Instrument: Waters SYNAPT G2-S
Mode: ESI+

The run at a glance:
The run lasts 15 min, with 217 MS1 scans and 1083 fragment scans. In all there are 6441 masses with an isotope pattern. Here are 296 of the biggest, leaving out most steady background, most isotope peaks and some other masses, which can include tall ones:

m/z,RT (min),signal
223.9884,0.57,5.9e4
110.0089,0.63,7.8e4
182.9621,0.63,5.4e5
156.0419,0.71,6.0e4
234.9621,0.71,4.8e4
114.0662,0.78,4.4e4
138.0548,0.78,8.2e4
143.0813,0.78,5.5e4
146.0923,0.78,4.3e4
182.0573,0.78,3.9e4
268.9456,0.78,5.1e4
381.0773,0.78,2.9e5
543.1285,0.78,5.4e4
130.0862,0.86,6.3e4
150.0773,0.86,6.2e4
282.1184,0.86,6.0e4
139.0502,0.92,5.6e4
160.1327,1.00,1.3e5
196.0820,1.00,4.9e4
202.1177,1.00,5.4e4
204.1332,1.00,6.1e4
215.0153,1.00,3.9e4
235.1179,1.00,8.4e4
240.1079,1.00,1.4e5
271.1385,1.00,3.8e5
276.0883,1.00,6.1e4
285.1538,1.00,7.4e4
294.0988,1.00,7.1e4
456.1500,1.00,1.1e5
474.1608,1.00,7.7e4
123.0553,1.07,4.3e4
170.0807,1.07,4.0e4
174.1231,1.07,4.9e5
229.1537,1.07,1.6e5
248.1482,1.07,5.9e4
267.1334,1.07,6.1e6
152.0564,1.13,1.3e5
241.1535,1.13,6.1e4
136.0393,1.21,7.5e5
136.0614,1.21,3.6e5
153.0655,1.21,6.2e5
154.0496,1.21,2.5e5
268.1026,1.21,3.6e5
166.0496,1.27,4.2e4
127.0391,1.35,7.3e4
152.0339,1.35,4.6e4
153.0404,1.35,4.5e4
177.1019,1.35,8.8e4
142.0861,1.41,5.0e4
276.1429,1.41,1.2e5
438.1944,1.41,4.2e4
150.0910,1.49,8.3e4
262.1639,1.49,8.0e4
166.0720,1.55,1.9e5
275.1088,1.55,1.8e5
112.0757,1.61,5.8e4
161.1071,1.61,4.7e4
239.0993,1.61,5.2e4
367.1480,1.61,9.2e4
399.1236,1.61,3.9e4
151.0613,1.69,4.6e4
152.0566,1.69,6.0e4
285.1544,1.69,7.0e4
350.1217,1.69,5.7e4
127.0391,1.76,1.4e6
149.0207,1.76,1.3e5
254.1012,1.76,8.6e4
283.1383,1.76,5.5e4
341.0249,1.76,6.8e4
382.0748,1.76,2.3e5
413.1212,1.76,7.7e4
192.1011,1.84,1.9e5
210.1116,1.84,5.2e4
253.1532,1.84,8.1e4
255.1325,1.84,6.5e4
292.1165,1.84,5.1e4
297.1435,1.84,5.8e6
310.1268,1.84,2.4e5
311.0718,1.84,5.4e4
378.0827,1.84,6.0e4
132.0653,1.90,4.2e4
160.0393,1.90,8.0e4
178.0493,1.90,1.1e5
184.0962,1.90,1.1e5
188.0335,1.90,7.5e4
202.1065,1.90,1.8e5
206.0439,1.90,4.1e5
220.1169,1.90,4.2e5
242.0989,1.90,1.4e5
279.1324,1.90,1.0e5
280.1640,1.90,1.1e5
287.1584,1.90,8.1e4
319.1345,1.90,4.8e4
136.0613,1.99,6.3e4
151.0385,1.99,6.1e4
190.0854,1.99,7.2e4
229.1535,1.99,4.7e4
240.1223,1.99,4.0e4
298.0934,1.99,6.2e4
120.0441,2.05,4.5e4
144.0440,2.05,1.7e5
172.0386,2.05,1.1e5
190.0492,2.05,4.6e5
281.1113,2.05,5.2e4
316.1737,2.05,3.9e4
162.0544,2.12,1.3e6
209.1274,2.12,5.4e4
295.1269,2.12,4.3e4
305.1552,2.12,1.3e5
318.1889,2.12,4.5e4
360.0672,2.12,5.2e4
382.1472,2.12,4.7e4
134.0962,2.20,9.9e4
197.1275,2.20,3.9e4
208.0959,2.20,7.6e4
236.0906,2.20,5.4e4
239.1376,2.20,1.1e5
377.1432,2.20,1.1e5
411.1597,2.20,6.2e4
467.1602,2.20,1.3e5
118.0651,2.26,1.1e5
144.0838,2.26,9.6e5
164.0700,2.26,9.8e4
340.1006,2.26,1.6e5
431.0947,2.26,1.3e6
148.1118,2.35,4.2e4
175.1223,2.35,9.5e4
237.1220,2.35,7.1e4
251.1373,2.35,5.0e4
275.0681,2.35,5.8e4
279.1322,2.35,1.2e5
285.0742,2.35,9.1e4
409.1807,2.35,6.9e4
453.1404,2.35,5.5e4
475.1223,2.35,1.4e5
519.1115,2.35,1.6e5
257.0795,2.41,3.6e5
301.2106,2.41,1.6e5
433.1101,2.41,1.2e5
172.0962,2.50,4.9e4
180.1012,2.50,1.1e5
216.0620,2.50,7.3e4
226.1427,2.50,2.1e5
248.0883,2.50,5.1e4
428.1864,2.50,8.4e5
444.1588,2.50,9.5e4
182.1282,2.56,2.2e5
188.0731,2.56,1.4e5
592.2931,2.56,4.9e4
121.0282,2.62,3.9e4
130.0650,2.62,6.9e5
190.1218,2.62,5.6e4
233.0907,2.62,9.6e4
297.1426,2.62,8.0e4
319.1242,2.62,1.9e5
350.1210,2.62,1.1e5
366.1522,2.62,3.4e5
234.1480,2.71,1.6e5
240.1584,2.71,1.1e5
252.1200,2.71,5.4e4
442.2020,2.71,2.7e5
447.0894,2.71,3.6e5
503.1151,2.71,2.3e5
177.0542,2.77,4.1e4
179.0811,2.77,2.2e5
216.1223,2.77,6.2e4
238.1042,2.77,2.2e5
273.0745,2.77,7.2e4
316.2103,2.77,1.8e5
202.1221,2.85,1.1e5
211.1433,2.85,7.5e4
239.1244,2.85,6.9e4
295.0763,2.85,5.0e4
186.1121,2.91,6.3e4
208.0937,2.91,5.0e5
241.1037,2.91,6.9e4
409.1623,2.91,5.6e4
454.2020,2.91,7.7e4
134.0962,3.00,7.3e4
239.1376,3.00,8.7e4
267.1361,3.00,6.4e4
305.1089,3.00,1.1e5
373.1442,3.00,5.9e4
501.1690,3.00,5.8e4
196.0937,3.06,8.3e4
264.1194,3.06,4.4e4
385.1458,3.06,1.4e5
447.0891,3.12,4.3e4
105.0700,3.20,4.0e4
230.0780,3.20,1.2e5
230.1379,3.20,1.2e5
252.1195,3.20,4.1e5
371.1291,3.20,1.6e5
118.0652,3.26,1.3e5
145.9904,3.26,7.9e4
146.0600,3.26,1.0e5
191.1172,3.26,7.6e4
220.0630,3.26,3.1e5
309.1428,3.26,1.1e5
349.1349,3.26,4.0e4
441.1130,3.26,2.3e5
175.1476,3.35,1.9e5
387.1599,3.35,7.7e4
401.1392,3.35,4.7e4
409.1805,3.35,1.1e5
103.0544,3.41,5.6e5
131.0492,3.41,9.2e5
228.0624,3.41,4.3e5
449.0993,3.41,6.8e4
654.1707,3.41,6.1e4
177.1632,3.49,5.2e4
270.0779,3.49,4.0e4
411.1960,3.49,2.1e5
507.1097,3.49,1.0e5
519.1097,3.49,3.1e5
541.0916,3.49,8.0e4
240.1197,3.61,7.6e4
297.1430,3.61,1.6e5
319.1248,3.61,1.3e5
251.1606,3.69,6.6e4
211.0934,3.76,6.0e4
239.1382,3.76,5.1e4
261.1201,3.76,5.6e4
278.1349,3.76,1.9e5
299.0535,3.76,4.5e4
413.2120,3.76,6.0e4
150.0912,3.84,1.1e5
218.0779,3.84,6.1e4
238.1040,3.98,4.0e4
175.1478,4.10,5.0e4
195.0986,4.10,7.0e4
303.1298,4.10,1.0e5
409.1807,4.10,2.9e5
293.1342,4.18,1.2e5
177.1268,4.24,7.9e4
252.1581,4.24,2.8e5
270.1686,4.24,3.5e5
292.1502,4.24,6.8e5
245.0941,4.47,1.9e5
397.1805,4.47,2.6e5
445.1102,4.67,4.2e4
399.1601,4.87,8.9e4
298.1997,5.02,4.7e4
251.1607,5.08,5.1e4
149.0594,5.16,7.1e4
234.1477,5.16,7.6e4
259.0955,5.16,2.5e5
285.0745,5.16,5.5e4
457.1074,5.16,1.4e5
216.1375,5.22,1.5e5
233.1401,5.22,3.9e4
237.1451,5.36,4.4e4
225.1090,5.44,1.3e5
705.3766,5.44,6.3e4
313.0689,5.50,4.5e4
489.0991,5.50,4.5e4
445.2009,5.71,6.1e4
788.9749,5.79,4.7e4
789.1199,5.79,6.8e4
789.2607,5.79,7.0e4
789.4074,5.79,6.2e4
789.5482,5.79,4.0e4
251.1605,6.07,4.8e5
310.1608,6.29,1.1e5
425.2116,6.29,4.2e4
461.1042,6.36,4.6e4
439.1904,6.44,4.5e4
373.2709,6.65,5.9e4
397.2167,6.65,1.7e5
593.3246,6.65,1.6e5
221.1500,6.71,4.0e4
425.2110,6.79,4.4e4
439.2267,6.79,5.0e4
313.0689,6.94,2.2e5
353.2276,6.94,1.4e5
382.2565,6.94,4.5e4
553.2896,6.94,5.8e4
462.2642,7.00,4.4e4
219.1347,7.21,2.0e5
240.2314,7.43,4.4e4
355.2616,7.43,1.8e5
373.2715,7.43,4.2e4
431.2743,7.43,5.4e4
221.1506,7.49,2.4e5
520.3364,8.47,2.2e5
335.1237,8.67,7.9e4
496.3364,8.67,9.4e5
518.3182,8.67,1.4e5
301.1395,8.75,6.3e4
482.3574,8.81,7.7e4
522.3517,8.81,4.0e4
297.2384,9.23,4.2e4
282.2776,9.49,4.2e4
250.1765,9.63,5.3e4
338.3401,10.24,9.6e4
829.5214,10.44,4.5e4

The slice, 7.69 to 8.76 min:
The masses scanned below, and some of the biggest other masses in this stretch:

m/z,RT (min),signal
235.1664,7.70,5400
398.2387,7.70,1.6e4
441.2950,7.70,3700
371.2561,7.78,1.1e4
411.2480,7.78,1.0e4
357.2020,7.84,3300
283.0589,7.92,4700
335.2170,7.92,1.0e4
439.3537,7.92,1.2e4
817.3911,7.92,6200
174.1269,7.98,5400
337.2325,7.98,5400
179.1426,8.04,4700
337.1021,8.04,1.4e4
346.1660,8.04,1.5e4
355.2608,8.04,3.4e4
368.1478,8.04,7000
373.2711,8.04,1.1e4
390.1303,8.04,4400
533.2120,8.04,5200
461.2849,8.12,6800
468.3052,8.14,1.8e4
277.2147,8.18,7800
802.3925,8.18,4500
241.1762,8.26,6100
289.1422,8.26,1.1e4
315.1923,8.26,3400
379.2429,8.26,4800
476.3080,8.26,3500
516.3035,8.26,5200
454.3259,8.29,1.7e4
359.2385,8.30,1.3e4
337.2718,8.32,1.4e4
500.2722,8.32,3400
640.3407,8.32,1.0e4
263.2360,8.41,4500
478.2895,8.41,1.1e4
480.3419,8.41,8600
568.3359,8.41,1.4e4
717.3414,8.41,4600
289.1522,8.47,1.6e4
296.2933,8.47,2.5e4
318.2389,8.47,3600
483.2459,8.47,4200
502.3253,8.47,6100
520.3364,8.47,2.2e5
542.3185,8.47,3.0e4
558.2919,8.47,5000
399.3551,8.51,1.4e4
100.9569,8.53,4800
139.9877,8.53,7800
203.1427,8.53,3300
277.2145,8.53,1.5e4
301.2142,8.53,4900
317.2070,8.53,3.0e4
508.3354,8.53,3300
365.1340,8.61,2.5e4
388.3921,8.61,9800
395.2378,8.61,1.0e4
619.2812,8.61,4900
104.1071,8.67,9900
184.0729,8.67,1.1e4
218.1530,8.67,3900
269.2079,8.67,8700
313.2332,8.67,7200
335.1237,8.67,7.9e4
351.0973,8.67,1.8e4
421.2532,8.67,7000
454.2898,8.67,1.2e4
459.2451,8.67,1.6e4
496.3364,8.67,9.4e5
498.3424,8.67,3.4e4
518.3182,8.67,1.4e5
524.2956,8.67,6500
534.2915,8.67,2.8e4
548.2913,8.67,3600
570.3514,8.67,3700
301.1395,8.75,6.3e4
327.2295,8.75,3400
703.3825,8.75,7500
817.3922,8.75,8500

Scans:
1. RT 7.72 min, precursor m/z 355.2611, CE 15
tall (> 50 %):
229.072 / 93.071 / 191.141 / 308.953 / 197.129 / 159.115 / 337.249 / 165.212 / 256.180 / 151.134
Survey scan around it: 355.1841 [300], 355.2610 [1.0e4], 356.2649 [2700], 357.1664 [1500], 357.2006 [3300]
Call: Tentative composition C24H35O2+. This ion alone may not settle the call. Much of the strong signal is not assigned to this ion.

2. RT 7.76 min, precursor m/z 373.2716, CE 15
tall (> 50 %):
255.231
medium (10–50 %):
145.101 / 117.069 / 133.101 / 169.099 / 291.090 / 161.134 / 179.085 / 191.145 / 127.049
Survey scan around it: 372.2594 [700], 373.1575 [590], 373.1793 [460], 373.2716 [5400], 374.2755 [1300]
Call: The ion is C24H37O3+. (p = 0.91).
Candidates, with the chance of each: cholic acid, CC(CCC(=O)O)C1CCC2C3C(O)CC4CC(O)CCC4(C)C3CC(O)C12C as [M+H-2H2O]+: 0.07; CC(=O)OC1CCC2(C)C3=CCC4(C)C(CC(C)C4C(C)=O)C3CCC2C1 as [M+H]+: 0.05; none of these: 0.88
Fragment ions: 117.069 = C9H9+; 133.101 = C10H13+; 145.101 = C11H13+; 179.085 = C14H11+; 255.231 = C16H31O2+

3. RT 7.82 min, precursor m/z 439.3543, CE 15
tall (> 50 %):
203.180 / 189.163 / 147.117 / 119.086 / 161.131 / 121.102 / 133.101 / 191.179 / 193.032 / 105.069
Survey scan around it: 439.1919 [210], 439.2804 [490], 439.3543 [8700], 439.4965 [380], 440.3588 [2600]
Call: The ion is C30H47O2+. (p = 0.99). Likely class: Prenol lipids.
Fragment ions: 105.069 = C8H9+; 119.086 = C9H11+; 121.102 = C9H13+; 133.101 = C10H13+; 147.117 = C11H15+; 189.163 = C14H21+; 191.179 = C14H23+; 203.180 = C15H23+

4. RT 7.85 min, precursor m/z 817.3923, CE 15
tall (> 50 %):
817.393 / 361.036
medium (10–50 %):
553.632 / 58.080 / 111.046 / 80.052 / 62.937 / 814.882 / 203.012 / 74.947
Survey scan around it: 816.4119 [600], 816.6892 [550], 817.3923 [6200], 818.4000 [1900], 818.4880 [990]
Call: Likely formula C41H62O15 ([M+Na]+, ion C41H62NaO15+).

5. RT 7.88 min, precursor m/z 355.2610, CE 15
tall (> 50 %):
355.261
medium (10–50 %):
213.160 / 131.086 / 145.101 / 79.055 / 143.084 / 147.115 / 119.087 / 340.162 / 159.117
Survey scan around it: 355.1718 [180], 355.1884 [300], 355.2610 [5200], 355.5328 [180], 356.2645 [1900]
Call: The ion is C24H35O2+. This ion alone may not settle the call.

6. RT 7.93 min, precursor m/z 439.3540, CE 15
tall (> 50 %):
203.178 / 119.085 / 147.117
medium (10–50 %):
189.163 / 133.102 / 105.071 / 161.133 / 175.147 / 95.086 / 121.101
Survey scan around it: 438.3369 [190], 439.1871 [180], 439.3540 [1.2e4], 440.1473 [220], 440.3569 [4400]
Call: The ion is C30H47O2+. (p = 0.95).
Candidates, with the chance of each: Ursolic acid (Malol), CC1CC(C(=O)O)C2CCC3(C)C(=CCC4C5(C)CCC(O)C(C)(C)C5CCC43C)C2C1C as [M+H-H2O]+: 0.05; Oleanolic acid, CC1(C)CCC2(C(=O)O)CCC3(C)C(=CCC4C5(C)CCC(O)C(C)(C)C5CCC43C)C2C1 as [M+H-H2O]+: 0.04; CC1CCC2(C(=O)O)CCC3(C)C(=CCC4C5(C)CC=CC(C)(C)C5CCC43C)C2C1C as [M+H]+: 0.04; Dulcioic acid, CC1C(C(=O)O)CCC2(C)CCC3(C)C(=CCC4C5(C)CCC(O)C(C)(C)C5CCC43C)C12 as [M+H-H2O]+: 0.04; none of these: 0.83
Fragment ions: 95.086 = C7H11+; 105.071 = C8H9+; 119.085 = C9H11+; 121.101 = C9H13+; 133.102 = C10H13+; 147.117 = C11H15+; 161.133 = C12H17+; 175.147 = C13H19+; 189.163 = C14H21+; 203.178 = C15H23+

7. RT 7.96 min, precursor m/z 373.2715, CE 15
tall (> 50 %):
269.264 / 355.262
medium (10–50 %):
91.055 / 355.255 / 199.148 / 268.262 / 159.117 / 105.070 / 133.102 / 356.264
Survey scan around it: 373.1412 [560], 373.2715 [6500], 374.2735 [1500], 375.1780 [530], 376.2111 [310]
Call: The ion is C24H37O3+. (p = 0.97). Likely class: Steroids and steroid derivatives.
Fragment ions: 91.055 = C7H7+; 105.070 = C8H9+; 133.102 = C10H13+; 159.117 = C12H15+; 199.148 = C15H19+; 355.262 = C24H35O2+

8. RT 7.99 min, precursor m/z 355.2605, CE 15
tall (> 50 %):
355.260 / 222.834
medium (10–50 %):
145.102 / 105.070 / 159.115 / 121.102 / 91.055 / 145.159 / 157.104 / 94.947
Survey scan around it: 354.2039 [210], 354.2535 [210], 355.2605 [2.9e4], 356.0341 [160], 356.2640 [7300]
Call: Tentative composition C24H35O2+. (p = 0.63).
Fragment ions: 91.055 = C7H7+; 105.070 = C8H9+; 121.102 = C9H13+; 145.102 = C11H13+; 145.159 = C9H21O+; 159.115 = C12H15+; 355.260 = C24H35O2+ precursor

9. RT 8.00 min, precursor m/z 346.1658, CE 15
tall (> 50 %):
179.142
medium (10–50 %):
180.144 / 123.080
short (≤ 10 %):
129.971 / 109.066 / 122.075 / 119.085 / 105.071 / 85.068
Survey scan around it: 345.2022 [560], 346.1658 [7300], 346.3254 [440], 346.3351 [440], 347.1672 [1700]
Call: Tentative composition C16H28NO5S+. (p = 0.54).
Fragment ions: 123.080 = C8H11O+; 179.142 = C12H19O+

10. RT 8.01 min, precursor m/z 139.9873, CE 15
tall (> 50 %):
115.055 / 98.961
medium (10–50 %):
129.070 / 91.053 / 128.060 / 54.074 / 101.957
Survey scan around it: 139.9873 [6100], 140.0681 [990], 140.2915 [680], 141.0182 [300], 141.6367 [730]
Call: No annotation. The spectrum may be mixed.

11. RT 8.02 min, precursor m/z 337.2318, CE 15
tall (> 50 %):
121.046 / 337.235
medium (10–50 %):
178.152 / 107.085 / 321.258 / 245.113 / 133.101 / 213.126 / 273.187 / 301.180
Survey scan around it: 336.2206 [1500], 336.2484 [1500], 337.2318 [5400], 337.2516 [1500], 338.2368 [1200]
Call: Low-mass fragments fit 133.101 C10H13+. The spectrum may be mixed.

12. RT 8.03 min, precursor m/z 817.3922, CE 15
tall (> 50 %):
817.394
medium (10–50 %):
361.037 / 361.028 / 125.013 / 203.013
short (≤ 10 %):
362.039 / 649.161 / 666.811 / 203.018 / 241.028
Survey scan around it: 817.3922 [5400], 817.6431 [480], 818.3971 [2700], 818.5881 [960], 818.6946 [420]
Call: Tentatively Betavulgaroside IV, CC1(C)CCC2(C(=O)O)CCC3(C)C(=CCC4C5(C)CCC(OC6OC(C(=O)O)C(O)C(OC(OCC(=O)O)C(O)C(=O)O)C6O)C(C)(C)C5CCC43C)C2C1 or a related isomer (C41H62O15, [M+Na]+). (p = 0.57). Likely class: Prenol lipids.
Fragment ions: 203.018 = C7H7O7+; 817.394 = C41H62NaO15+ precursor

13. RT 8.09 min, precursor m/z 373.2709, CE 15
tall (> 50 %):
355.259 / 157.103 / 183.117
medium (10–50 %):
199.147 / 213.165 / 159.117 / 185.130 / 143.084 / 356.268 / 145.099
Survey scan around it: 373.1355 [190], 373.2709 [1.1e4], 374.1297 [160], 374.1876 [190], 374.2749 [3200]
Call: The ion is C24H37O3+.

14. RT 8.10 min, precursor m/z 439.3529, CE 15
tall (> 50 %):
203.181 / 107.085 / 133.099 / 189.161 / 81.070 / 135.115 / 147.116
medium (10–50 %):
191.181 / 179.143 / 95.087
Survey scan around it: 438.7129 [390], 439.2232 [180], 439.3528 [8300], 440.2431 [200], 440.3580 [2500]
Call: The ion is C30H47O2+. This scan alone may not settle the call. Much of the strong signal is not assigned to this ion.

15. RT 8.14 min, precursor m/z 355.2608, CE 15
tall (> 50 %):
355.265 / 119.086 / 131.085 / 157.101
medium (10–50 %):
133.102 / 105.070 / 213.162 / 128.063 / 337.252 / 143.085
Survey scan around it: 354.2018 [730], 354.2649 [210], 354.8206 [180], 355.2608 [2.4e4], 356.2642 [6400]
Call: The ion is C24H35O2+. (p = 1.00).
Fragment ions: 105.070 = C8H9+; 119.086 = C9H11+; 128.063 = C10H8+•; 131.085 = C10H11+; 133.102 = C10H13+; 143.085 = C11H11+; 157.101 = C12H13+; 337.252 = C24H33O+; 355.265 = C24H35O2+ precursor

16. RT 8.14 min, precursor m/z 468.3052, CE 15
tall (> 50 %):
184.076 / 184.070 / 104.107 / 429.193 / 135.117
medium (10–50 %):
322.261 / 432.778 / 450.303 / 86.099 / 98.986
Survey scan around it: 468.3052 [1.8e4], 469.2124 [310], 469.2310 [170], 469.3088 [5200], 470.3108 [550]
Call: Tentative composition C22H47NO7P+.

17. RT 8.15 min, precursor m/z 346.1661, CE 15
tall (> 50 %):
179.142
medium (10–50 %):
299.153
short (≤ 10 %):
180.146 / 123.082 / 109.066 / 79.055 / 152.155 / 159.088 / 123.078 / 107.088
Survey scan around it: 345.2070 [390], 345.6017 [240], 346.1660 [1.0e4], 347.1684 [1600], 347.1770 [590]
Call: Tentative composition C16H28NO5S+. (p = 0.54).
Fragment ions: 79.055 = C6H7+; 109.066 = C7H9O+; 179.142 = C12H19O+; 299.153 = C15H25NO3S+•

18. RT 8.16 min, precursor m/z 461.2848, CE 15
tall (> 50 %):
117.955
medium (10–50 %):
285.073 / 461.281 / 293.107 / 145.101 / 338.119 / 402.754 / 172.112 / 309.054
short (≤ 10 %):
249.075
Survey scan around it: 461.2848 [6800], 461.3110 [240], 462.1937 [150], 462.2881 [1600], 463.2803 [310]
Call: Low-mass fragments fit 172.112 C12H14N+, 145.101 C11H13+.

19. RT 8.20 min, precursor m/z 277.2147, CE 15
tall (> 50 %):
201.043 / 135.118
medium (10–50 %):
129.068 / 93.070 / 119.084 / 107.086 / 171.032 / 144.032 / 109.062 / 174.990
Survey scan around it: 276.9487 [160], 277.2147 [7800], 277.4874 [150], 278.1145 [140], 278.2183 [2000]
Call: Tentative composition C18H29O2+. Much of the strong signal is not assigned to this ion.

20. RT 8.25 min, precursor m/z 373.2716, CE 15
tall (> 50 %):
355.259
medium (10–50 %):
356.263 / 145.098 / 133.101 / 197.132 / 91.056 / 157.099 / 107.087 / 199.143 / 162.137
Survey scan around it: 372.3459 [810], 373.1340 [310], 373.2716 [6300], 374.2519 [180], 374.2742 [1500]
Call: The ion is C24H37O3+.

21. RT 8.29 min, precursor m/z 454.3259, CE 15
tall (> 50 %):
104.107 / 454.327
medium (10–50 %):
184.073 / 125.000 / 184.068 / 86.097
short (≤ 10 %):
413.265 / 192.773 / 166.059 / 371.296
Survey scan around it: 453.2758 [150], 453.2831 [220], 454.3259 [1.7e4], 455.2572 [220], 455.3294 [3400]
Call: The ion is C22H49NO6P+. (p = 0.98). Likely class: Glycerophospholipids.
Fragment ions: 86.097 = C5H12N+; 104.107 = C5H14NO+; 125.000 = C2H6O4P+; 184.073 = C5H15NO4P+; 454.327 = C22H49NO6P+ precursor

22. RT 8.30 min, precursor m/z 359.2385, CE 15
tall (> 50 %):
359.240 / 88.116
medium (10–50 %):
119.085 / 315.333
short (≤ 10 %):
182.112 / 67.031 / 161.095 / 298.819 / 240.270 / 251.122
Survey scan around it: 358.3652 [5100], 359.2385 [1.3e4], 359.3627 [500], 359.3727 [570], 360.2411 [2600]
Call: Low-mass fragments fit 119.085 C9H11+.

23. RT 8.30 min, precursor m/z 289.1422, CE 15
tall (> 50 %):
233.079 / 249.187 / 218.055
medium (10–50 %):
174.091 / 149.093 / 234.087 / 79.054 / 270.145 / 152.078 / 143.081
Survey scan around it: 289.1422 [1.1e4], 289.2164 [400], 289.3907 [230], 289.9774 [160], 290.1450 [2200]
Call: Tentative composition C17H21O4+. Much of the strong signal is not assigned to this ion.

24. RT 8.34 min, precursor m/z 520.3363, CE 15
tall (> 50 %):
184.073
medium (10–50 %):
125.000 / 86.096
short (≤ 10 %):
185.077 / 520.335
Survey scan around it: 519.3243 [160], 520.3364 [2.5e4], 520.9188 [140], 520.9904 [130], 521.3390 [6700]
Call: LPC 18:2, C26H50NO7P, [M+H]+ (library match). Class: lysophosphatidylcholine.
Fragment ions: 86.096 = C5H12N+; 125.000 = C2H6O4P+; 184.073 = C5H15NO4P+; 520.335 = C26H51NO7P+ precursor

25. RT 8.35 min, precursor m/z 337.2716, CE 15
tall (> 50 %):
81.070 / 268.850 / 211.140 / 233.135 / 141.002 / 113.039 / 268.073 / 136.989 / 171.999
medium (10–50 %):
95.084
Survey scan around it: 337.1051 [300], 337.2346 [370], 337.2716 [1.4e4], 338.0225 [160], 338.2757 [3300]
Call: Tentatively Pregnanetriol, CC(O)C1(O)CCC2C3CCC4CC(O)CCC4(C)C3CCC21C or a related isomer (C21H36O3, [M+H]+). Much of the strong signal is not assigned to this ion.

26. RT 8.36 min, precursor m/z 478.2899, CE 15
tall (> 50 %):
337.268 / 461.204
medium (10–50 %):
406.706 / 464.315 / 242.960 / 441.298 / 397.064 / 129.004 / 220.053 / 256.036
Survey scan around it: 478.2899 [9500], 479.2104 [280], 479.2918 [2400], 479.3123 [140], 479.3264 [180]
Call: Tentative composition C23H45NO7P+. Much of the strong signal is not assigned to this ion.

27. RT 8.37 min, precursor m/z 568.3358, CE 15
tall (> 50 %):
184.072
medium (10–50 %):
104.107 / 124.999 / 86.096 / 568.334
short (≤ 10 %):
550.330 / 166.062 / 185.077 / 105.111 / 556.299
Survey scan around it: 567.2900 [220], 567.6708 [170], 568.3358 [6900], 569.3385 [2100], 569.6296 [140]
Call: lysophosphatidylcholine; LPC 22:6; C30H50NO7P; [M+H]+.
Fragment ions: 86.096 = C5H12N+; 104.107 = C5H14NO+; 124.999 = C2H6O4P+; 166.062 = C5H13NO3P+; 184.072 = C5H15NO4P+; 550.330 = C30H49NO6P+; 568.334 = C30H51NO7P+ precursor

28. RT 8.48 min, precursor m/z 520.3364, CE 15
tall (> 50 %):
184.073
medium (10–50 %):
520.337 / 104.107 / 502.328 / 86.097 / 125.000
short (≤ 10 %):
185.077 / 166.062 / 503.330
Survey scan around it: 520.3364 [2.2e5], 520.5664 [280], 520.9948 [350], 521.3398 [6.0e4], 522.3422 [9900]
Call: LPC 18:2, C26H50NO7P, [M+H]+; lysophosphatidylcholine by its class-specific fragments.
Fragment ions: 86.097 = C5H12N+; 104.107 = C5H14NO+; 125.000 = C2H6O4P+; 184.073 = C5H15NO4P+; 502.328 = C26H49NO6P+; 520.337 = C26H51NO7P+ precursor

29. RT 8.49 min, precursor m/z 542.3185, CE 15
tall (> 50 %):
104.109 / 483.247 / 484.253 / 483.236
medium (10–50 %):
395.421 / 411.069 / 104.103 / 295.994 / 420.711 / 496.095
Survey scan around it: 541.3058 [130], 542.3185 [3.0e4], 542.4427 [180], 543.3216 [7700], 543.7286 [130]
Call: Comes out with scan 24, and together they fit one molecule, C26H50NO7P, as [M+H]+ there and [M+Na]+ here. That would make the ion C26H50NNaO7P+.

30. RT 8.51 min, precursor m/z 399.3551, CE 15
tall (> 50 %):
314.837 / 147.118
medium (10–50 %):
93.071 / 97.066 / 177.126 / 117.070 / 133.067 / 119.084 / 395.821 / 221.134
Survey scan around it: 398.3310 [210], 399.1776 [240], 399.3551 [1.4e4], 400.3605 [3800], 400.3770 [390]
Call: Low-mass fragments fit 147.118 C11H15+, 117.070 C9H9+, 93.071 C7H9+.

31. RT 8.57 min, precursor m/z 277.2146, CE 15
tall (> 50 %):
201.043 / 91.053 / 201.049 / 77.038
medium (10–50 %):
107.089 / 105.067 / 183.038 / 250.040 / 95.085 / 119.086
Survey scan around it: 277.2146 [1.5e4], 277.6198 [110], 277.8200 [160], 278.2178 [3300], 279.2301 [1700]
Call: Tentative composition C18H29O2+. Much of the strong signal is not assigned to this ion.

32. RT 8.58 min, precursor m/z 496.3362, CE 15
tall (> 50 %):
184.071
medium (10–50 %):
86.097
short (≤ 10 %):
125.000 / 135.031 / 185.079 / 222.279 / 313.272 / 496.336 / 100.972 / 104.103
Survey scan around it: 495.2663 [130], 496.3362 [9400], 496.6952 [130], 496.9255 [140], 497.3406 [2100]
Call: The ion is C24H51NO7P+. (p = 0.95). Likely class: Glycerophospholipids.
Fragment ions: 86.097 = C5H12N+; 125.000 = C2H6O4P+; 185.079 = C9H13O4+; 496.336 = C24H51NO7P+ precursor

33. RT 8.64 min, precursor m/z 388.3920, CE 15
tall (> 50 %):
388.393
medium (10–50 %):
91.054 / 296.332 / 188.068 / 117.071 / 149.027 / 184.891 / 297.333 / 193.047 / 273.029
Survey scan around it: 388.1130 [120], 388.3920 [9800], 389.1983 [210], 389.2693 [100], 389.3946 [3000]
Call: Tentative composition C27H50N+. Much of the strong signal is not assigned to this ion.

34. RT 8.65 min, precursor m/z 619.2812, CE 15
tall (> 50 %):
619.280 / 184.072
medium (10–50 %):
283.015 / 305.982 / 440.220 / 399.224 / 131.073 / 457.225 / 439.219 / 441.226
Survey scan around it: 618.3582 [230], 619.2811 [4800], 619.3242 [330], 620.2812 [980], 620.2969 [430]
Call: Mass differences fit C6H12O6 to 439.219.

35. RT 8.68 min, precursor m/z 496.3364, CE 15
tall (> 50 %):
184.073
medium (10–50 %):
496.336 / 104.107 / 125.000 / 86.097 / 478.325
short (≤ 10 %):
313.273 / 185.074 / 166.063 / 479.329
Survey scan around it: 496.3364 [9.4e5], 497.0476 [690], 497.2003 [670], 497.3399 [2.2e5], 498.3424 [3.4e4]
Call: lysophosphatidylcholine; LPC 16:0; C24H50NO7P; [M+H]+.
Fragment ions: 86.097 = C5H12N+; 104.107 = C5H14NO+; 125.000 = C2H6O4P+; 184.073 = C5H15NO4P+; 313.273 = C19H37O3+; 478.325 = C24H49NO6P+; 496.336 = C24H51NO7P+ precursor

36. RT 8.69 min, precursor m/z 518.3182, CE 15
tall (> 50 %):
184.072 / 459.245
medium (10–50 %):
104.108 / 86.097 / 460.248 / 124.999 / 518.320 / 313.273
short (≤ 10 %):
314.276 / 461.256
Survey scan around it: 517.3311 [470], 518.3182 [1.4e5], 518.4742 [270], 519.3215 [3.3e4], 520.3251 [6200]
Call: Appears at about the same time as scan 35, and the two masses fit one molecule, C24H50NO7P, as [M+H]+ there and [M+Na]+ here. So this ion is probably C24H50NNaO7P+.
Fragment ions: 86.097 = C5H12N+; 104.108 = C5H14NO+; 313.273 = C19H37O3+; 459.245 = C21H41NaO7P+; 518.320 = C24H50NNaO7P+ precursor

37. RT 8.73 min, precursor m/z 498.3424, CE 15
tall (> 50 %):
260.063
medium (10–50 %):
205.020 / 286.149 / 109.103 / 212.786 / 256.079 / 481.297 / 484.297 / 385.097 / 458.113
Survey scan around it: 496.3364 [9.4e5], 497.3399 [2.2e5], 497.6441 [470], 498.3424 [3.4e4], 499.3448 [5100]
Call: Tentative composition C24H51NO7P+. The selected precursor is its M+2 isotope peak.

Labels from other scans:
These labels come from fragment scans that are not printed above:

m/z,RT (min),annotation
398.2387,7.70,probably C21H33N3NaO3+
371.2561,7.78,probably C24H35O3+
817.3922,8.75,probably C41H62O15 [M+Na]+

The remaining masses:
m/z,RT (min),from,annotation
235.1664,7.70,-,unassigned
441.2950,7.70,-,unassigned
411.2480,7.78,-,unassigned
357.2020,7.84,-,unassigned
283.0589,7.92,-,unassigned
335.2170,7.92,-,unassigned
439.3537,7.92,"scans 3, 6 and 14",C30H47O2+
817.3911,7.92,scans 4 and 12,"tentatively Betavulgaroside IV or an isomer, C41H62O15 [M+Na]+"
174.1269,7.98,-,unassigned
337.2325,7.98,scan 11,unassigned
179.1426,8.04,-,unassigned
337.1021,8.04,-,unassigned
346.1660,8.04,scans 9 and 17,"tentatively C16H28NO5S+, which with 368.1478 and 390.1303 fits [M+H]+ of C16H27NO5S"
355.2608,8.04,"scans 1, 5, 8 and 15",tentatively C24H35O2+ (the spectrum may be mixed)
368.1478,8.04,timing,probably [M+Na]+ of the molecule that gives 346.1660 (tentatively C16H27NO5S)
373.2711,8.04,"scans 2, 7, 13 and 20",C24H37O3+
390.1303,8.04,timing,probably [M+2Na-H]+ of the molecule that gives 346.1660 (tentatively C16H27NO5S)
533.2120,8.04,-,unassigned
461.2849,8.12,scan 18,unassigned
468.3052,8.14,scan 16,tentatively C22H47NO7P+
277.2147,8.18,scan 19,tentatively C18H29O2+ (the spectrum may be mixed)
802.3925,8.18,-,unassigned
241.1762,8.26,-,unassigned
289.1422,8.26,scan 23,tentatively C17H21O4+ (the spectrum may be mixed)
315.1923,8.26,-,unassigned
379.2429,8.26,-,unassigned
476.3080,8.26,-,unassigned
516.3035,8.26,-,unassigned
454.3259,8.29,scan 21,C22H49NO6P+
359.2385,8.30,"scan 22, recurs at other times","unassigned (perhaps background, or a peak's tail)"
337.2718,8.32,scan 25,"tentatively Pregnanetriol or an isomer, C21H36O3 [M+H]+ (the spectrum may be mixed)"
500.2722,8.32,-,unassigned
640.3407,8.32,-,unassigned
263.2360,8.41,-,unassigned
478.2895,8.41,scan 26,tentatively C23H45NO7P+ (the spectrum may be mixed)
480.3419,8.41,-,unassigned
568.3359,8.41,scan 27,"LPC 22:6, C30H50NO7P [M+H]+"
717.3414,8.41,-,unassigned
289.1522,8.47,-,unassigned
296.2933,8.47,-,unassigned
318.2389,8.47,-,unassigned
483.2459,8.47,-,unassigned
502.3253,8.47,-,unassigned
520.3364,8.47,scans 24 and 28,"putatively LPC 18:2, C26H50NO7P [M+H]+"
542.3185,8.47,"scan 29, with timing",probably [M+Na]+ of the molecule that gives 520.3364 (putatively LPC 18:2)
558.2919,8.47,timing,probably [M+K]+ of the molecule that gives 520.3364 (putatively LPC 18:2)
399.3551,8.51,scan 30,unassigned
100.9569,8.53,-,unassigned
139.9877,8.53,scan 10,unassigned
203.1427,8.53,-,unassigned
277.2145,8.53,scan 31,tentatively C18H29O2+ (the spectrum may be mixed)
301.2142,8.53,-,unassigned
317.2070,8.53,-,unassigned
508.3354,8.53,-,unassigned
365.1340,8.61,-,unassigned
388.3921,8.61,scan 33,tentatively C27H50N+ (the spectrum may be mixed)
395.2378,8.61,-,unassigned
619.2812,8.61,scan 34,unassigned
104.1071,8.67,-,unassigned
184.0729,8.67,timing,probably an in-source fragment of the molecule that gives 496.3364 (LPC 16:0)
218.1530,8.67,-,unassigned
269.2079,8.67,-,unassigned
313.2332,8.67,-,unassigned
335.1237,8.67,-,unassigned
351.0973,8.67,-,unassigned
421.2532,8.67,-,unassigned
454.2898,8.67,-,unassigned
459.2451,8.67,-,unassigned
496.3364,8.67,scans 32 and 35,"LPC 16:0, C24H50NO7P [M+H]+"
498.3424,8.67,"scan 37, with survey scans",probably an isotope peak of 496.3364
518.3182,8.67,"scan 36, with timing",probably [M+Na]+ of the molecule that gives 496.3364 (LPC 16:0)
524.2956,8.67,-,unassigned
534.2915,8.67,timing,probably [M+K]+ of the molecule that gives 496.3364 (LPC 16:0)
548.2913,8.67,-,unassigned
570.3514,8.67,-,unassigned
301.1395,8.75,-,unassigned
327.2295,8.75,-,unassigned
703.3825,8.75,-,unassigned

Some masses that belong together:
- At 8.04 min, 3 masses probably come from one molecule, C16H27NO5S: 346.1660 [M+H]+, 368.1478 [M+Na]+ and 390.1303 [M+2Na-H]+.
- At 8.47 min, 3 masses probably come from one molecule, putatively LPC 18:2 (C26H50NO7P): 520.3364 [M+H]+, 542.3185 [M+Na]+ and 558.2919 [M+K]+.
- At 8.67 min, 4 masses probably come from one molecule, LPC 16:0 (C24H50NO7P): 496.3364 [M+H]+, 518.3182 [M+Na]+, 534.2915 [M+K]+ and 184.0729 fragment.